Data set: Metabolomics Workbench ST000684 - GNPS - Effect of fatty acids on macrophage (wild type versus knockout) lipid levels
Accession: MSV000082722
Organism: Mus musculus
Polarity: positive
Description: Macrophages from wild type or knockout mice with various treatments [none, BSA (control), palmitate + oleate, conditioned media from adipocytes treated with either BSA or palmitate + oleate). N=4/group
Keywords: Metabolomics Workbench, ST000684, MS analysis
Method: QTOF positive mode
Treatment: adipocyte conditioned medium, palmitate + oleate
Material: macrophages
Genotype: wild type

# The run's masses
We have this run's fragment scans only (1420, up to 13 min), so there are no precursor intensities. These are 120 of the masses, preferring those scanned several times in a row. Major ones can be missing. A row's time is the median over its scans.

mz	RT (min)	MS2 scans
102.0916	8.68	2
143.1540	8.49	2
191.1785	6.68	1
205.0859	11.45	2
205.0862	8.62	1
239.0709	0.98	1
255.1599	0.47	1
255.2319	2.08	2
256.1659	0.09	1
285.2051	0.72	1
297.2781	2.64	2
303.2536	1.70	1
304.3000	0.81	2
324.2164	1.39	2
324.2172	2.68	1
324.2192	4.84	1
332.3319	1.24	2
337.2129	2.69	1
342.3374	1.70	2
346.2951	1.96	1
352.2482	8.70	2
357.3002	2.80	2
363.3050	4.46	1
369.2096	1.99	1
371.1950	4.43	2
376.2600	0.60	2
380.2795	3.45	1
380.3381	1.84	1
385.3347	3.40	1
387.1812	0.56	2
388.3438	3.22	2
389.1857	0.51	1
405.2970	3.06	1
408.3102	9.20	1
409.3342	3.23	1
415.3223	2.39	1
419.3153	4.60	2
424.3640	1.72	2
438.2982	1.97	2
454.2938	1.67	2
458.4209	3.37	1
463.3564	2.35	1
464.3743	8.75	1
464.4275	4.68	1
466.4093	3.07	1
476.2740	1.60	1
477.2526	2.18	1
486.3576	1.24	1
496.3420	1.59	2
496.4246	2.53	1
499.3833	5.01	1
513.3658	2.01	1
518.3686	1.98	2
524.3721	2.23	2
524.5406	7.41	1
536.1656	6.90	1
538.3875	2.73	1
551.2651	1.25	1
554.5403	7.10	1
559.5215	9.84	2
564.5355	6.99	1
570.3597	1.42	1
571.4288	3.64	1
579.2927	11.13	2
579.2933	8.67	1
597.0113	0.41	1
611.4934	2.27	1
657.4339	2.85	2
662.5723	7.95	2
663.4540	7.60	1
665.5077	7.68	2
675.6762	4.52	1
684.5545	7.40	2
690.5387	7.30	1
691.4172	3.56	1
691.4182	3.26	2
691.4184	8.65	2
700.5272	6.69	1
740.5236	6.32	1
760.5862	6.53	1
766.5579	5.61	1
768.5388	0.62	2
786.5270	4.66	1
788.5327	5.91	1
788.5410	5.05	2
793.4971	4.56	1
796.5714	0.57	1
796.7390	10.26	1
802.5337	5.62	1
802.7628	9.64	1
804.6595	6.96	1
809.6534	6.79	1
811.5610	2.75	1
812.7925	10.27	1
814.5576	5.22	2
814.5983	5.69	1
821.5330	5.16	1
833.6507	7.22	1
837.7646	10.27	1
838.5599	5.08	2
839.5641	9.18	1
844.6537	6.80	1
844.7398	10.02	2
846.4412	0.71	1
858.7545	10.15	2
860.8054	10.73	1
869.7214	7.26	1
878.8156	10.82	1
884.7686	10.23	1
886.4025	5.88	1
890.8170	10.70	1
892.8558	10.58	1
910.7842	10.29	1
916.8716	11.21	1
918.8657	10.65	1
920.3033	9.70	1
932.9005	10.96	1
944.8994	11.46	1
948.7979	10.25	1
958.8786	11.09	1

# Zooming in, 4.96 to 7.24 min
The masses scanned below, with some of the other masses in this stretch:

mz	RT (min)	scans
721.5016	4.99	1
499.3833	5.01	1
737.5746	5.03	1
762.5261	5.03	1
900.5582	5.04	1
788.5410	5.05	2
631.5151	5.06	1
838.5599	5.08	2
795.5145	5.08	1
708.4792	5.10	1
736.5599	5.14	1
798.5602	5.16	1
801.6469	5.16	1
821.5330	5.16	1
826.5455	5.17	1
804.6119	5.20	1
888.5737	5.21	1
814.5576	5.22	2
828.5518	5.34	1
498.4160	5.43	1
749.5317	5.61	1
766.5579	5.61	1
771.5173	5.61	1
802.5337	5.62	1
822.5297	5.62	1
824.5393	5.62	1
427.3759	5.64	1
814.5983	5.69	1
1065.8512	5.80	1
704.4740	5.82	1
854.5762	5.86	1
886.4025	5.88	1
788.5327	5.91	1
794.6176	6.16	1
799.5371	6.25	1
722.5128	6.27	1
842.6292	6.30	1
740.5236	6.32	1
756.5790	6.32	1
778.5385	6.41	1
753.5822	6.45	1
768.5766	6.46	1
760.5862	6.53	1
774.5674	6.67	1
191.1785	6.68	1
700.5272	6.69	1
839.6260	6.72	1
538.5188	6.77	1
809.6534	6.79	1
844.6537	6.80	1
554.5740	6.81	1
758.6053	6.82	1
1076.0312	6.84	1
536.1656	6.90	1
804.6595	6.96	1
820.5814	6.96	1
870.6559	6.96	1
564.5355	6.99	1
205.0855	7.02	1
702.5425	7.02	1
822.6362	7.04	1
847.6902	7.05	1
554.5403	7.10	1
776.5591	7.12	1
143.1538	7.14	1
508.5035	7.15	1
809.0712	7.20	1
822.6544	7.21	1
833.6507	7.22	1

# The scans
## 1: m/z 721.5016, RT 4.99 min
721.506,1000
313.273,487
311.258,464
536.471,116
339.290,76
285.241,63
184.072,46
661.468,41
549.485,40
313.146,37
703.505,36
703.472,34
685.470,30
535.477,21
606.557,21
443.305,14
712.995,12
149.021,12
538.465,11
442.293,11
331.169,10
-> Likely formula C38H73O10P ([M+H]+, ion C38H74O10P+). (p = 0.92).
Peaks: 721.506 = precursor | 549.485 = C35H65O4+ | 339.290 = C21H39O3+ | 313.273 = C19H37O3+ | 311.258 = C19H35O3+ | 285.241 = C17H33O3+

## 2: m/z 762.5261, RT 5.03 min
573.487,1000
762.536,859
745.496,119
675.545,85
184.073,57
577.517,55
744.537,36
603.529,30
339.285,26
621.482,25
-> PG 34:3, C40H73O10P, [M+NH4]+; phosphatidylglycerol (or its isomer BMP) by its class-specific fragments.
Peaks: 762.536 = precursor | 577.517 = C37H69O4+ | 573.487 = C37H65O4+

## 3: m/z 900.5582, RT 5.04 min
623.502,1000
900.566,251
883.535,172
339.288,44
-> Likely formula C47H79O13P ([M+NH4]+, ion C47H83NO13P+). (p = 0.97). Likely class: Glycerophospholipids.
Peaks: 900.566 = precursor | 883.535 = C47H80O13P+ | 339.288 = C21H39O3+

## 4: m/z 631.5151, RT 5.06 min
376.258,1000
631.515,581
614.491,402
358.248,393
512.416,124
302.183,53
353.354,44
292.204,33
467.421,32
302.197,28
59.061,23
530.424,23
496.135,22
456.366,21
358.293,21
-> Tentative formulas, best first: C37H67N4O4+ 0.70. Assuming C37H67N4O4+: assigned ions: 614.491 C37H64N3O4+, 376.258 C21H34N3O3+, 358.248 C21H32N3O2+, 353.354 C22H45N2O+.

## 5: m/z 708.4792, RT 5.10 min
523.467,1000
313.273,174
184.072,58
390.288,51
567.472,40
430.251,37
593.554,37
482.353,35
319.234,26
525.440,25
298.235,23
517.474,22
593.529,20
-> Fragments are those of a phosphatidylserine. Mass fits PS 30:0, C36H70NO10P, as [M+H]+.
Peaks: 313.273 = C19H37O3+

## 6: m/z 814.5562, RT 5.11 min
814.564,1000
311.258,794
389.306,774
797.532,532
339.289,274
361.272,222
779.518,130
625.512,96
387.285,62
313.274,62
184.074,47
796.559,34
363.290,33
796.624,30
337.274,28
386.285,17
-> Likely formula C44H77O10P ([M+NH4]+, ion C44H81NO10P+). (p = 0.92).
Peaks: 814.564 = precursor | 797.532 = C44H78O10P+ | 779.518 = C44H76O9P+ | 389.306 = C25H41O3+ | 363.290 = C23H39O3+ | 361.272 = C23H37O3+ | 339.289 = C21H39O3+ | 313.274 = C19H37O3+ | 311.258 = C19H35O3+

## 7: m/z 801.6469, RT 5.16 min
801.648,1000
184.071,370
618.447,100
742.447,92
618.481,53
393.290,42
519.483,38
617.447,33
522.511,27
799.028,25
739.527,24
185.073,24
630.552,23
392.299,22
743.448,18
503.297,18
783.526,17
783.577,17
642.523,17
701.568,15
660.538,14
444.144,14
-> Tentative composition C45H90N2O7P+.

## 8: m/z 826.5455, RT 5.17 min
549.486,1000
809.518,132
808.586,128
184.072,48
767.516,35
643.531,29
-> phosphatidylinositol; PI 32:1; C41H77O13P; [M+NH4]+.
Peaks: 809.518 = C41H78O13P+ | 549.486 = C35H65O4+

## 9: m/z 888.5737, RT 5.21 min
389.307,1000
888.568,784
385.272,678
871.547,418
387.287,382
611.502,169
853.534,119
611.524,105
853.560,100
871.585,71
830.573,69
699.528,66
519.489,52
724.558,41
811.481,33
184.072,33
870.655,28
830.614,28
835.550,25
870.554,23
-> Ion formula C50H83NO10P+; adduct and structure open. (p = 0.99).
Peaks: 888.568 = precursor | 871.547 = C50H80O10P+ | 853.560 = C50H80NO8P+• | 853.534 = C50H78O9P+ | 611.524 = C37H71O6+ | 519.489 = C31H68O3P+ | 387.287 = C25H39O3+

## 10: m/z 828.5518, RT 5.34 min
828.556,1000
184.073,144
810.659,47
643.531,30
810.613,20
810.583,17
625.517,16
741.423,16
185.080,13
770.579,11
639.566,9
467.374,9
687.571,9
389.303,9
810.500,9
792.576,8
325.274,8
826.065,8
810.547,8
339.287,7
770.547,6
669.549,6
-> Fragments are those of a phosphatidylcholine. Mass fits PC 40:9, C48H78NO8P, as [M+H]+.
Peaks: 828.556 = precursor | 810.547 = C48H77NO7P+ | 770.547 = C46H77NO6P+ | 687.571 = C47H75O3+ | 643.531 = C41H71O5+ | 467.374 = C28H51O5+ | 389.303 = C25H41O3+ | 339.287 = C21H39O3+ | 325.274 = C20H37O3+ | 185.080 = C9H13O4+ | 184.073 = C5H15NO4P+

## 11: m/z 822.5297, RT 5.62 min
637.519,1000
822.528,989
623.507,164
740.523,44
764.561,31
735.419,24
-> Level 3: PS 39:6 | C45H76NO10P | [M+H]+. Sum composition; the individual chains are not resolved.
Peaks: 822.528 = precursor | 740.523 = C41H75NO8P+

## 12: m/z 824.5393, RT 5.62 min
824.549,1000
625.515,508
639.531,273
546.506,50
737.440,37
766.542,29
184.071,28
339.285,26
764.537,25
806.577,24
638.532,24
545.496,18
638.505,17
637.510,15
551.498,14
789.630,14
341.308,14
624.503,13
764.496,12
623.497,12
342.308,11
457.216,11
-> PS 39:5, C45H78NO10P, [M+H]+; phosphatidylserine by its class-specific fragments.
Peaks: 824.549 = precursor | 737.440 = C40H66O10P+ | 638.532 = C38H72NO6+

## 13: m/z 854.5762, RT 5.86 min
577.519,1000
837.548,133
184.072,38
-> phosphatidylinositol; PI 34:1; C43H81O13P; [M+NH4]+. Only the total of carbons and double bonds is known.
Peaks: 837.548 = C43H82O13P+ | 577.519 = C37H69O4+

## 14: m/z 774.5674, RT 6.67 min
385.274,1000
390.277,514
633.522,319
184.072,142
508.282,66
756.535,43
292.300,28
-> Tentatively the lipid PS O-36:2 (C42H80NO9P, [M+H]+). (p = 0.65).
Peaks: 633.522 = C36H74O6P+ | 385.274 = C25H37O3+ | 184.072 = C5H15NO4P+

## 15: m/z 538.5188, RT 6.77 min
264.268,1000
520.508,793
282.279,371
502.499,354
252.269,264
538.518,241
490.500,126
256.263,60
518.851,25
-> Level 3: Cer 18:1;O2/16:0 | C34H67NO3 | [M+H]+.
Peaks: 538.518 = precursor | 520.508 = C34H66NO2+ | 502.499 = C34H64NO+ | 490.500 = C33H64NO+ | 282.279 = C18H36NO+ | 264.268 = C18H34N+ | 256.263 = C16H34NO+ | 252.269 = C17H34N+

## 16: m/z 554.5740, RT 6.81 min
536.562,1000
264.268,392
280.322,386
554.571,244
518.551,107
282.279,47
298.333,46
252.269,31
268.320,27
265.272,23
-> Mass differences fit H2O to 536.562, 2 H2O to 518.551.

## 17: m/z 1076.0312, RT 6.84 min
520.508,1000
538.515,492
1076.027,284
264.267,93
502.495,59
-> Elutes with scan 15, and together they fit one molecule, C34H67NO3, as [M+H]+ there and [2M+H]+ here. The ion is then C68H135N2O6+.

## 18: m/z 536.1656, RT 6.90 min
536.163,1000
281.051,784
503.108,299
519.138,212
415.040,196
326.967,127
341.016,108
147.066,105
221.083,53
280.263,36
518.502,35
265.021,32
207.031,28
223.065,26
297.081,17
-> Reads as siloxane background ion. (p = 0.95)

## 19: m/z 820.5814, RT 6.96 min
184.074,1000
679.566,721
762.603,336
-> Tentative composition C47H83NO8P+. (p = 0.55).
Peaks: 679.566 = C45H75O4+ | 184.074 = C5H15NO4P+

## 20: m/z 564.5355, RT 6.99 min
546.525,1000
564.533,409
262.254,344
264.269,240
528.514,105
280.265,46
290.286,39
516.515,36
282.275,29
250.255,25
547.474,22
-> Tentatively the lipid Cer 36:2;O2 (C36H69NO3, [M+H]+). (p = 0.58).
Peaks: 564.533 = precursor | 546.525 = C36H68NO2+ | 528.514 = C36H66NO+ | 280.265 = C18H34NO+ | 264.269 = C18H34N+ | 262.254 = C18H32N+

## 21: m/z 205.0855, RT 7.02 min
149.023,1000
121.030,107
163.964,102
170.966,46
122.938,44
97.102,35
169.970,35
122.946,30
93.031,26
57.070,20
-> Likely Monobutyl phthalate, CCCCOC(=O)c1ccccc1C(=O)O or a close isomer (C12H14O4, [M+H-H2O]+). (p = 0.83).
Chance of each structure for C12H14O4 [M+H-H2O]+: Monobutyl phthalate, CCCCOC(=O)c1ccccc1C(=O)O 39% | other 61%
Peaks: 149.023 = C8H5O3+

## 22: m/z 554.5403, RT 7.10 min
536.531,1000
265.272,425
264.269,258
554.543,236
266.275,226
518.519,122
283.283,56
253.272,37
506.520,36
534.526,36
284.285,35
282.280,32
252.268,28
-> Tentative composition C35H70NO3+. The selected precursor is its M+2 isotope peak.

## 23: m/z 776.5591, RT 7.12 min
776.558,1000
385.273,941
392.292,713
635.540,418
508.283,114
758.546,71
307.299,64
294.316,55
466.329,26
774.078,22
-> Tentatively the lipid PE O-40:7 (C45H78NO7P, [M+H]+). (p = 0.51).
Peaks: 776.558 = precursor | 758.546 = C45H77NO6P+ | 635.540 = C43H71O3+ | 508.283 = C27H43NO6P+ | 307.299 = C21H39O+ | 294.316 = C20H40N+

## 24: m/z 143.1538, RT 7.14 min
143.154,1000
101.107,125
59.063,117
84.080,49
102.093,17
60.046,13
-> Likely formula C8H18N2 ([M+H]+, ion C8H19N2+). (p = 0.87).
Chance of each structure for C8H18N2 [M+H]+: N,N'-di(propan-2-yl)ethene-1,2-diamine, CC(C)NC=CNC(C)C 6% | N,N'-di(propan-2-yl)ethanimidamide, CC(=NC(C)C)NC(C)C 6% | other 88%
Peaks: 143.154 = precursor | 101.107 = C5H13N2+ | 84.080 = C5H10N+

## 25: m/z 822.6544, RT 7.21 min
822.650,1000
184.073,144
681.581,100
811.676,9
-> Tentative composition C46H91N2NaO6P+. The selected precursor is its M+1 isotope peak. (p = 0.57)

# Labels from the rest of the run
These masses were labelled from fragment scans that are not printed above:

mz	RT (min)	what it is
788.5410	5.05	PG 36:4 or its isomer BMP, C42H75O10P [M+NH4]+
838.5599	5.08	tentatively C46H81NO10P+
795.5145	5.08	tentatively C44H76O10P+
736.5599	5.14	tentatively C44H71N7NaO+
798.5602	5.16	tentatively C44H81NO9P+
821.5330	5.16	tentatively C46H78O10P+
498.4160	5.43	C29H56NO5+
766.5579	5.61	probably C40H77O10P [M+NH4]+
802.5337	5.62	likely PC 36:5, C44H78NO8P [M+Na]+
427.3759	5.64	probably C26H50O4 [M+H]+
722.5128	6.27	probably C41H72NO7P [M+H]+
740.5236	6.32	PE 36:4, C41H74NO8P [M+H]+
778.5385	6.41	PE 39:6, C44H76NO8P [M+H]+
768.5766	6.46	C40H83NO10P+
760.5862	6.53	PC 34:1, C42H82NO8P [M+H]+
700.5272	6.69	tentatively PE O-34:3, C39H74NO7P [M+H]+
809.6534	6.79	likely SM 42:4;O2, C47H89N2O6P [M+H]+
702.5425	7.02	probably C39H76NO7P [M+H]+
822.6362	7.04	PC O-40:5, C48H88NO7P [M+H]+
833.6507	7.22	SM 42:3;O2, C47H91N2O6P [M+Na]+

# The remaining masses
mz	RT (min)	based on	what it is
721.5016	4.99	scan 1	probably C38H73O10P [M+H]+
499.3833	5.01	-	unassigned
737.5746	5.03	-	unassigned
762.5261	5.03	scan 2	PG 34:3 or its isomer BMP, C40H73O10P [M+NH4]+
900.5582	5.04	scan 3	probably C47H79O13P [M+NH4]+
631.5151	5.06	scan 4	unassigned
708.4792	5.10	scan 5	PS 30:0, C36H70NO10P [M+H]+
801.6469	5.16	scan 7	tentatively C45H90N2O7P+
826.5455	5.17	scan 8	PI 32:1, C41H77O13P [M+NH4]+
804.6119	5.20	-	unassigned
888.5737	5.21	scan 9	C50H83NO10P+
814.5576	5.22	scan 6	probably C44H77O10P [M+NH4]+
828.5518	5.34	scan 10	PC 40:9, C48H78NO8P [M+H]+
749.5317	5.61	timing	probably [M+H]+ of the molecule that gives 766.5579 (C40H77O10P)
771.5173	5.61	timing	probably [M+Na]+ of the molecule that gives 766.5579 (C40H77O10P)
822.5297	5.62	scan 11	PS 39:6, C45H76NO10P [M+H]+
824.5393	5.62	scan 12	PS 39:5, C45H78NO10P [M+H]+
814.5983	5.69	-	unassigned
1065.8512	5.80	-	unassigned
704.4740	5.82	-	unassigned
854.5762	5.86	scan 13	PI 34:1, C43H81O13P [M+NH4]+
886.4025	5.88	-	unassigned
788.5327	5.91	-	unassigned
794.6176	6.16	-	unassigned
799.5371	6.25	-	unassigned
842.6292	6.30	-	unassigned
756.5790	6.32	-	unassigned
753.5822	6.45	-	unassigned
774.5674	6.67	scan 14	tentatively PS O-36:2, C42H80NO9P [M+H]+
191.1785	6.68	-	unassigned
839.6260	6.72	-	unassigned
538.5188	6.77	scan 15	Cer 18:1;O2/16:0, C34H67NO3 [M+H]+
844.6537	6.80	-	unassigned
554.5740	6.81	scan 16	unassigned
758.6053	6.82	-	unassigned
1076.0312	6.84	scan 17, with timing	probably [2M+H]+ of the molecule that gives 538.5188 (Cer 18:1;O2/16:0)
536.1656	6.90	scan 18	probably a siloxane background ion
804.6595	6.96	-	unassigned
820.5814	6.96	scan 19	tentatively C47H83NO8P+
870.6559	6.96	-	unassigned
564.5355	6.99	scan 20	tentatively Cer 36:2;O2, C36H69NO3 [M+H]+
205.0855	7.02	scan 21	likely Monobutyl phthalate or an isomer, C12H14O4 [M+H-H2O]+, usually a lab contaminant
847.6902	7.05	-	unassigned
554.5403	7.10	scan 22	perhaps an isotope peak of C35H70NO3+
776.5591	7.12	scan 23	tentatively PE O-40:7, C45H78NO7P [M+H]+
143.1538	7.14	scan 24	probably C8H18N2 [M+H]+
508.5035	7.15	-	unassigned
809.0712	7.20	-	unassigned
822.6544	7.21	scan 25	perhaps an isotope peak of C46H91N2NaO6P+

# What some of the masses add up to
- At 5.61 min, 3 masses probably come from one molecule, C40H77O10P: 766.5579 [M+NH4]+, 749.5317 [M+H]+ and 771.5173 [M+Na]+.
- At 6.77 min, 2 masses probably come from one molecule, Cer 18:1;O2/16:0 (C34H67NO3): 538.5188 [M+H]+ and 1076.0312 [2M+H]+.